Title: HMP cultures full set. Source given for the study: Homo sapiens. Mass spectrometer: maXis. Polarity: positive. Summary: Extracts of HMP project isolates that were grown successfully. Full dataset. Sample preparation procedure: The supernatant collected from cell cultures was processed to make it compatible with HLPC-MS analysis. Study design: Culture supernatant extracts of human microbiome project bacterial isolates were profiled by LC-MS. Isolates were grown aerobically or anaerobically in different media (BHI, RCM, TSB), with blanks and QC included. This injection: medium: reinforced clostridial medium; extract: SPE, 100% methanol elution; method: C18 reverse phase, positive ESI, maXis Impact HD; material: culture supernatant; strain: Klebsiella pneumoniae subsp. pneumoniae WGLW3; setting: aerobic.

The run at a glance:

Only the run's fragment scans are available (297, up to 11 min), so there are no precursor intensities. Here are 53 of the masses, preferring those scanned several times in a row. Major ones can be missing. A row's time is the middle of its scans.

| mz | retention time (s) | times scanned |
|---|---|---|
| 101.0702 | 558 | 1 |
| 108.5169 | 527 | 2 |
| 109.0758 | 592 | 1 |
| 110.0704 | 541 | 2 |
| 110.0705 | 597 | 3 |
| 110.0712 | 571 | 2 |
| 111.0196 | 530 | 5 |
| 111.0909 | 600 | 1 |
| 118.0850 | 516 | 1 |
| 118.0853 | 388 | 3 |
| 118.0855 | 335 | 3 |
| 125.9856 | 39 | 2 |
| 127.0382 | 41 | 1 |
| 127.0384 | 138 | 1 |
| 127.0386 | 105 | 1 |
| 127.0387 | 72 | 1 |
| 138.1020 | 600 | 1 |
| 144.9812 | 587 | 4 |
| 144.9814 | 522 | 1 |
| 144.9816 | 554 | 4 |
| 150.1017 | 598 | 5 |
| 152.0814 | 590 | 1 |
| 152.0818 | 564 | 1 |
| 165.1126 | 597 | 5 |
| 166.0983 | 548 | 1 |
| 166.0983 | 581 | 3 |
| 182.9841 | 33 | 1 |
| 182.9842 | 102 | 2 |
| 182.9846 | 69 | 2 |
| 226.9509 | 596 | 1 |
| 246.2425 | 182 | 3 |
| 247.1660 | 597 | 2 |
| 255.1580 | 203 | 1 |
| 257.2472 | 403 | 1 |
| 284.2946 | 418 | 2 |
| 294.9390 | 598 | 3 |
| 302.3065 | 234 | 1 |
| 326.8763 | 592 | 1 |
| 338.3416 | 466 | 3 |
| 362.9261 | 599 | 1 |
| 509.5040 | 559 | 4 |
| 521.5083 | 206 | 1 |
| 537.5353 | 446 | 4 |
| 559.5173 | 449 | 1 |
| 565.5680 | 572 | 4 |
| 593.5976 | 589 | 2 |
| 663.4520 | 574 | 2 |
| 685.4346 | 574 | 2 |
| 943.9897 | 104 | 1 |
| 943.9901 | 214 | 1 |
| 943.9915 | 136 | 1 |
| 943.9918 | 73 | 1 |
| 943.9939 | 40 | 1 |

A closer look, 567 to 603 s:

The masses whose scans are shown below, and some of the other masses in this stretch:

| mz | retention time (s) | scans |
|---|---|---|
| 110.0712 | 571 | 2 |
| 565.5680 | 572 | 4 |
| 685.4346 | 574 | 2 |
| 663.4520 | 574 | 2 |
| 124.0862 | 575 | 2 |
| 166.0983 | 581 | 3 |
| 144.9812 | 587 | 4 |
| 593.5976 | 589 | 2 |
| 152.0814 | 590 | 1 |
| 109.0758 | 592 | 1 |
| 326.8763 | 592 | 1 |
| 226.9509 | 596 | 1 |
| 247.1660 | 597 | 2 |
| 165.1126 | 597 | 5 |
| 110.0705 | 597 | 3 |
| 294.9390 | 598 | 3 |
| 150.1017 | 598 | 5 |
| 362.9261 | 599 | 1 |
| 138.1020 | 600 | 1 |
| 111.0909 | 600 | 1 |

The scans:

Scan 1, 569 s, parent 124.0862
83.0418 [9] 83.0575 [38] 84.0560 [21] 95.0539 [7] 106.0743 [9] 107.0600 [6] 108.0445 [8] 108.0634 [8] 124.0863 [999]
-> Ion formula probably C6H10N3+.

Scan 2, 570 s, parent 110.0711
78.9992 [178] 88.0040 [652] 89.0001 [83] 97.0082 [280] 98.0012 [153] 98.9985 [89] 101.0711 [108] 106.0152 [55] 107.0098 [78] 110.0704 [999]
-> The ion is C5H8N3+. This scan alone may not settle the call.

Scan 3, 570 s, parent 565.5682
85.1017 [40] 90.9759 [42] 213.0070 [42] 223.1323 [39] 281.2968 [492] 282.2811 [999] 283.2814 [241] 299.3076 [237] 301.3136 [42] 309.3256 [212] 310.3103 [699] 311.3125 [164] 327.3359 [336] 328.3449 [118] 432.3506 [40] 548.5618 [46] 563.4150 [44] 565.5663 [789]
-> The ion is C36H73N2O2+. This scan alone may not settle the call.

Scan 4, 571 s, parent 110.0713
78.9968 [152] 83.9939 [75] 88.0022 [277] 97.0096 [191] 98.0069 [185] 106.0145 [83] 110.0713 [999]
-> Likely formula C5H7N3 ([M+H]+, ion C5H8N3+).

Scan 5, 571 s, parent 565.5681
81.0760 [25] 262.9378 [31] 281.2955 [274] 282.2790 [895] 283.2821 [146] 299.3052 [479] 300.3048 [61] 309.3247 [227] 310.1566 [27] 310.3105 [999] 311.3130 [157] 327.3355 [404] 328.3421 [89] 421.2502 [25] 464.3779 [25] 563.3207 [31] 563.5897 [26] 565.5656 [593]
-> Likely N-[2-(hexadecanoylamino)ethyl]octadecanamide, CCCCCCCCCCCCCCCCCC(=O)NCCNC(=O)CCCCCCCCCCCCCCC or a close isomer (C36H72N2O2, [M+H]+).
Annotated peaks:
- 281.2955: C18H37N2+
- 282.2790: C18H36NO+
- 299.3052: C18H39N2O+
- 309.3247: C20H41N2+
- 310.3105: C20H40NO+
- 327.3355: C20H43N2O+
- 565.5656: C36H73N2O2+ precursor

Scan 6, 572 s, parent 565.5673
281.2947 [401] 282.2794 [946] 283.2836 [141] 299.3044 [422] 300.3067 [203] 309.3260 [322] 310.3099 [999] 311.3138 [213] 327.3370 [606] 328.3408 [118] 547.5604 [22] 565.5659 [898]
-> Likely N-[2-(hexadecanoylamino)ethyl]octadecanamide, CCCCCCCCCCCCCCCCCC(=O)NCCNC(=O)CCCCCCCCCCCCCCC or a close isomer (C36H72N2O2, [M+H]+). Likely class: Fatty Acyls.
Annotated peaks:
- 281.2947: C18H37N2+
- 282.2794: C18H36NO+
- 299.3044: C18H39N2O+
- 309.3260: C20H41N2+
- 310.3099: C20H40NO+
- 327.3370: C20H43N2O+
- 565.5659: C36H73N2O2+ precursor

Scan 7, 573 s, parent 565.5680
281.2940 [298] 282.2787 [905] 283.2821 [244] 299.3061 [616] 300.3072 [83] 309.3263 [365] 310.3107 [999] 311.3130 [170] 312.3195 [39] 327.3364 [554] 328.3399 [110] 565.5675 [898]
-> Likely N-[2-(hexadecanoylamino)ethyl]octadecanamide, CCCCCCCCCCCCCCCCCC(=O)NCCNC(=O)CCCCCCCCCCCCCCC or a close isomer (C36H72N2O2, [M+H]+). Likely class: Fatty Acyls.
Annotated peaks:
- 281.2940: C18H37N2+
- 282.2787: C18H36NO+
- 299.3061: C18H39N2O+
- 309.3263: C20H41N2+
- 310.3107: C20H40NO+
- 327.3364: C20H43N2O+
- 565.5675: C36H73N2O2+ precursor

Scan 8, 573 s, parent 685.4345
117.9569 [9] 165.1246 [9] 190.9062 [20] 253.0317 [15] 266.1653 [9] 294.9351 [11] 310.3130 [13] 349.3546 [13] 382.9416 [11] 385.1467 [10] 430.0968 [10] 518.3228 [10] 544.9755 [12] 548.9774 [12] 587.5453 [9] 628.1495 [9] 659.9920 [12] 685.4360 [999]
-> Ion formula probably C42H63NaO4P+. This scan alone may not settle the call.

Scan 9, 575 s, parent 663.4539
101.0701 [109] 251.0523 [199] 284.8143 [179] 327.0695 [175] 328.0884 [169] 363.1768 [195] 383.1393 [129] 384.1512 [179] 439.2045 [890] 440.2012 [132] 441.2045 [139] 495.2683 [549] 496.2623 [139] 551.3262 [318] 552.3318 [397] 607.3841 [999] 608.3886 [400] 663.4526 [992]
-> The ion is C42H64O4P+.

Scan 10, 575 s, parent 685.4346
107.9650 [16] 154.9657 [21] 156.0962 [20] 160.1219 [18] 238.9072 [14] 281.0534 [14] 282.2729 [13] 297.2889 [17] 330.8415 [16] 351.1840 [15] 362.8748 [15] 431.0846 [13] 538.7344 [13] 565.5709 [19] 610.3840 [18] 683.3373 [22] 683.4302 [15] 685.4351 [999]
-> Ion formula probably C42H63NaO4P+. This scan alone may not settle the call.

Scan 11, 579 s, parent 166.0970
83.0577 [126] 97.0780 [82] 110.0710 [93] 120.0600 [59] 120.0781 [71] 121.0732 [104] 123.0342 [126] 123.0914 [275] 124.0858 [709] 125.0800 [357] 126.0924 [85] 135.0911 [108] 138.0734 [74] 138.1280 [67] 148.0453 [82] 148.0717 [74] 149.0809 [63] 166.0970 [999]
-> The ion is C8H12N3O+. This scan alone may not settle the call.

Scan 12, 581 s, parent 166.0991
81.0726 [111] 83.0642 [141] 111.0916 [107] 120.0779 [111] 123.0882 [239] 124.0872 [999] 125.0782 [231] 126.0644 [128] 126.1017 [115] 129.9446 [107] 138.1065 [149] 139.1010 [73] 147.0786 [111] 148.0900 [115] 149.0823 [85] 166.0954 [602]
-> Mass differences fit C2H2O to 124.0872. Fragments with one fitting formula: 111.0916 C6H11N2+.

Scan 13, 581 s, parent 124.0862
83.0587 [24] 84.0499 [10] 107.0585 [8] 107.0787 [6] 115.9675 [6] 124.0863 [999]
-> Ion formula probably C6H10N3+. This scan alone may not settle the call.

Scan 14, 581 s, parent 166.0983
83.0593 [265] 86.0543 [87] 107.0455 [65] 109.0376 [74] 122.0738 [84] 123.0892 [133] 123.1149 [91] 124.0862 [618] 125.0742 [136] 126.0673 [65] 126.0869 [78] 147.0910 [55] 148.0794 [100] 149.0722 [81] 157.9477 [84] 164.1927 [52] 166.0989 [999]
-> Formula candidates: C8H12N3O+, score 0.15. Mass differences fit NH3 to 149.0722.

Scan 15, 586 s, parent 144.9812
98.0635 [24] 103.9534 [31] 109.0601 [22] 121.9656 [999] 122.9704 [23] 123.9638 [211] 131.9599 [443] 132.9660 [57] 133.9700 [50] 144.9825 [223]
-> Likely inorganic or metal-containing ion.

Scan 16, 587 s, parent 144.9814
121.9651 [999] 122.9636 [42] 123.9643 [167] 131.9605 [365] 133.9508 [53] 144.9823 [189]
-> Likely inorganic or metal-containing ion.

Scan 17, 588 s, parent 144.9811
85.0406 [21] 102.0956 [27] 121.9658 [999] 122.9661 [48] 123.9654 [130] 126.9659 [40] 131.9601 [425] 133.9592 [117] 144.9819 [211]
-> Likely inorganic or metal-containing ion.

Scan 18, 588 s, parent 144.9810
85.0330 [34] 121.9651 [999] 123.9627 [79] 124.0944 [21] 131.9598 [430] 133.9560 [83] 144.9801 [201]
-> Likely inorganic or metal-containing ion.

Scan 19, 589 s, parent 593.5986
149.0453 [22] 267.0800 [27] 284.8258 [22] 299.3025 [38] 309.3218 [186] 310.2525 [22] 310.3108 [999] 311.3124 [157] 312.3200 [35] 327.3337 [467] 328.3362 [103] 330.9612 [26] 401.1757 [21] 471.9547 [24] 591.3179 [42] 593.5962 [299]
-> [M+H]+ of C38H76N2O2; a weak lead is CCCCCCCCCCCCCCCCCC(=O)NCCNC(=O)CCCCCCCCCCCCCCCCC or something close to it. Likely class: Fatty Acyls. This scan alone may not settle the call.
Annotated peaks:
- 310.3108: C20H40NO+
- 327.3337: C20H43N2O+
- 593.5962: C38H77N2O2+ precursor

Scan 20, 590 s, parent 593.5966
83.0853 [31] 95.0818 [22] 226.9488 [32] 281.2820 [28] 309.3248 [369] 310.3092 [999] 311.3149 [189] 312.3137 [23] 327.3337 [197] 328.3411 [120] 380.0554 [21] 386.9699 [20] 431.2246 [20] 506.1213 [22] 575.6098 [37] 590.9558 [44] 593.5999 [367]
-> Likely CCCCCCCCCCCCCCCCCC(=O)NCCNC(=O)CCCCCCCCCCCCCCCCC or a close isomer (C38H76N2O2, [M+H]+). Likely class: Fatty Acyls.
Annotated peaks:
- 309.3248: C20H41N2+
- 310.3092: C20H40NO+
- 327.3337: C20H43N2O+
- 593.5999: C38H77N2O2+ precursor

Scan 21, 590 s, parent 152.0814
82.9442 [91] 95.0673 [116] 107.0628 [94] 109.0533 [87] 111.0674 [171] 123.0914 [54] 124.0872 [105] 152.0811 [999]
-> Ion formula probably C7H10N3O+.

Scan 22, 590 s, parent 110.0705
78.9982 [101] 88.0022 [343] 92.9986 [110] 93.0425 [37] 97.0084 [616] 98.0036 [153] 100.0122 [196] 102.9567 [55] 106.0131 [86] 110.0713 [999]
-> The ion is C5H8N3+. This scan alone may not settle the call.

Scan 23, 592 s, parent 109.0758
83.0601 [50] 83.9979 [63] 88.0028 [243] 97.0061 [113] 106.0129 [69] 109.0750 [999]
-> The ion is C6H9N2+. This scan alone may not settle the call.

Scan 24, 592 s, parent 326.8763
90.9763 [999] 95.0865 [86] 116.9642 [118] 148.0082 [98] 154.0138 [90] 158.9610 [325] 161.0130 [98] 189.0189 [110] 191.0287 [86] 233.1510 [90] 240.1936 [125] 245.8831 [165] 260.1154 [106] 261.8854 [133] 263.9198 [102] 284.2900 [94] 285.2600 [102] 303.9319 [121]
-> Reads as salt cluster ion (C2H4O4Cl2F3Na3K+). This scan alone may not settle the call.

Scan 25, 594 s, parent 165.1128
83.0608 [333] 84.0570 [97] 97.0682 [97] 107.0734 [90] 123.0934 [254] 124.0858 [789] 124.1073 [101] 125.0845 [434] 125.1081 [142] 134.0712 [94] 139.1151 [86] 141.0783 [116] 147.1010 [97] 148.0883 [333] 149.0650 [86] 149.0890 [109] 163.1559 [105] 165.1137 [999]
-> Ion formula probably C8H13N4+.

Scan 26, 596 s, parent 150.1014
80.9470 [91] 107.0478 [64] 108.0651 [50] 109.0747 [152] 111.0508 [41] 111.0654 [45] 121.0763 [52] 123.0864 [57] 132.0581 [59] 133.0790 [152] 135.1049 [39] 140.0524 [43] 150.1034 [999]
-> Ion formula probably C8H12N3+. This scan alone may not settle the call.

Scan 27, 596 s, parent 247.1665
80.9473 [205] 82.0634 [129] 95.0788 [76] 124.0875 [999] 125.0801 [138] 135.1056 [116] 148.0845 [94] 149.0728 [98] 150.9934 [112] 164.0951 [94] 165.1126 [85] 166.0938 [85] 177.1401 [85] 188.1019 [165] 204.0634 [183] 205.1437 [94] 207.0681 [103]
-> Ion formula probably C12H19N6+. This scan alone may not settle the call.

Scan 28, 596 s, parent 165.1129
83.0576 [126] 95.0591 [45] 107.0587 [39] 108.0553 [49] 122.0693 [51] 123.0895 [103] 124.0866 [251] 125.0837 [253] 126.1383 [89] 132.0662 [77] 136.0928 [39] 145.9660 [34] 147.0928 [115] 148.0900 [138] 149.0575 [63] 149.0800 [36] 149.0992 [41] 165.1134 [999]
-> The ion is C8H13N4+. This scan alone may not settle the call.

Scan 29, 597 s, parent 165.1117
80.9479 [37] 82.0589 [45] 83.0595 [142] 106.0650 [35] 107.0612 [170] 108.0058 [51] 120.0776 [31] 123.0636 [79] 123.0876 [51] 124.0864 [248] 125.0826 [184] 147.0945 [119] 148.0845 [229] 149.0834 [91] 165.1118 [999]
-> Ion formula probably C6H14N4Na+. The call may need more than this one scan.

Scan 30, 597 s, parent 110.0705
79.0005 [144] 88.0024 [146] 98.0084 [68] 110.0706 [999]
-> The ion is C5H8N3+. This scan alone may not settle the call.

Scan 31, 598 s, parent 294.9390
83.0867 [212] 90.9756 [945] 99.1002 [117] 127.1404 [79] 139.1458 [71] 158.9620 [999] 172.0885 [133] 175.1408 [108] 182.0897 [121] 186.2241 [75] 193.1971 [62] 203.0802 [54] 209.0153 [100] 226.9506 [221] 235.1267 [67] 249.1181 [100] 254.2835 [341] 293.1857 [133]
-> Likely salt cluster ion.

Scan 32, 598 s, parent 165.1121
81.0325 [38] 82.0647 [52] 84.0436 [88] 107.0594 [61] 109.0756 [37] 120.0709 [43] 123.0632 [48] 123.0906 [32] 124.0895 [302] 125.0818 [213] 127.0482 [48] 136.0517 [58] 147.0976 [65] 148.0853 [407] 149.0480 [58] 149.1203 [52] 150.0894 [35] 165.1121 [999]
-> Ion formula probably C8H13N4+. This scan alone may not settle the call.
Annotated peaks:
- 82.0647: C5H8N+ (C3H5N3 lost)
- 107.0594: C6H7N2+ (C2H6N2 lost)
- 109.0756: C6H9N2+ (C2H4N2 lost)
- 123.0906: C7H11N2+ (CH2N2 lost)
- 125.0818: C5H9N4+ (C3H4 lost)
- 148.0853: C8H10N3+ (NH3 lost)
- 165.1121: C8H13N4+ precursor

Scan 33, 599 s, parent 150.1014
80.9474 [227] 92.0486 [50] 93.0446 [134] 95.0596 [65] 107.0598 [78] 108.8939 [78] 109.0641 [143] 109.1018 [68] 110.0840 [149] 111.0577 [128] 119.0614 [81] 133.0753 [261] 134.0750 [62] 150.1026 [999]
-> Likely formula C8H11N3 ([M+H]+, ion C8H12N3+). This scan alone may not settle the call.
Annotated peaks:
- 92.0486: C6H6N+ (C2H6N2 lost)
- 93.0446: C5H5N2+ (C3H7N lost)
- 95.0596: C5H7N2+ (C3H5N lost)
- 107.0598: C6H7N2+ (C2H5N lost)
- 109.0641: C5H7N3+•
- 133.0753: C8H9N2+ (NH3 lost)
- 150.1026: C8H12N3+ precursor
Structure candidates for C8H11N3 [M+H]+, most likely first:
- Cyprodinil-TP CGA 249287, Cc1cc(C2CC2)nc(N)n1: 0.08
- 4,5-dimethyl-6,7-dihydro-5H-pyrrolo[3,4-d]pyrimidine, Cc1ncnc2c1C(C)NC2: 0.06
- 3-imino-4,5,6,7-tetrahydroisoindol-1-amine, N=C1N=C(N)C2=C1CCCC2: 0.03
- something else: 0.83

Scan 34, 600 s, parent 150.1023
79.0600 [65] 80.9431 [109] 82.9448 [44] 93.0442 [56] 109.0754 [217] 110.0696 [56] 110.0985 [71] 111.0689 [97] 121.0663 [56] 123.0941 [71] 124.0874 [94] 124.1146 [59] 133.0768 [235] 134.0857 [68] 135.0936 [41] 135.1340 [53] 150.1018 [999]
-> The ion is C8H12N3+.

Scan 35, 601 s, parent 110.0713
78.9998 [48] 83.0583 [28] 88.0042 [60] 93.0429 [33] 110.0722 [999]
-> Likely formula C5H7N3 ([M+H]+, ion C5H8N3+).

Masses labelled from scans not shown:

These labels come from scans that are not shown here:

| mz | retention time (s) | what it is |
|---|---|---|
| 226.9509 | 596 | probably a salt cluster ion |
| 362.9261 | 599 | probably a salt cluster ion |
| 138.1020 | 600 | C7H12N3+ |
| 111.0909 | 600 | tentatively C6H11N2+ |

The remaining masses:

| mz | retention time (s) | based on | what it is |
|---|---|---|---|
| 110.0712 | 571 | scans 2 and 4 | probably C5H7N3 [M+H]+ |
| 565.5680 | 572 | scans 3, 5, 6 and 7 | likely N-[2-(hexadecanoylamino)ethyl]octadecanamide or an isomer, C36H72N2O2 [M+H]+, usually a lab contaminant |
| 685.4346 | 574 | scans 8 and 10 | tentatively C42H63NaO4P+ |
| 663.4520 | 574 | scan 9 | probably C42H64O4P+ |
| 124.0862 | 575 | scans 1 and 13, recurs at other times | tentatively C6H10N3+ (perhaps background, or a peak's tail) |
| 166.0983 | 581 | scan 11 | probably C8H12N3O+ |
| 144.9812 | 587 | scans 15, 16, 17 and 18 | probably an inorganic or metal-containing ion |
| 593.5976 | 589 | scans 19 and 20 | likely CCCCCCCCCCCCCCCCCC(=O)NCCNC(=O)CCCCCCCCCCCCCCCCC or an isomer, C38H76N2O2 [M+H]+, usually a lab contaminant |
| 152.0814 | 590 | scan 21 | tentatively C7H10N3O+ |
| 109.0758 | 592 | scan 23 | probably C6H9N2+ |
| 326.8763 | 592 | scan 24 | probably a salt cluster ion |
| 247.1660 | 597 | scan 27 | tentatively C12H19N6+ |
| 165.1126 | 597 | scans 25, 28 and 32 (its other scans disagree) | tentatively C8H13N4+ |
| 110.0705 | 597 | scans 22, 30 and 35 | probably C5H7N3 [M+H]+ |
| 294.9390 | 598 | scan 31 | probably a salt cluster ion |
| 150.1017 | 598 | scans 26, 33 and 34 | probably C8H11N3 [M+H]+ |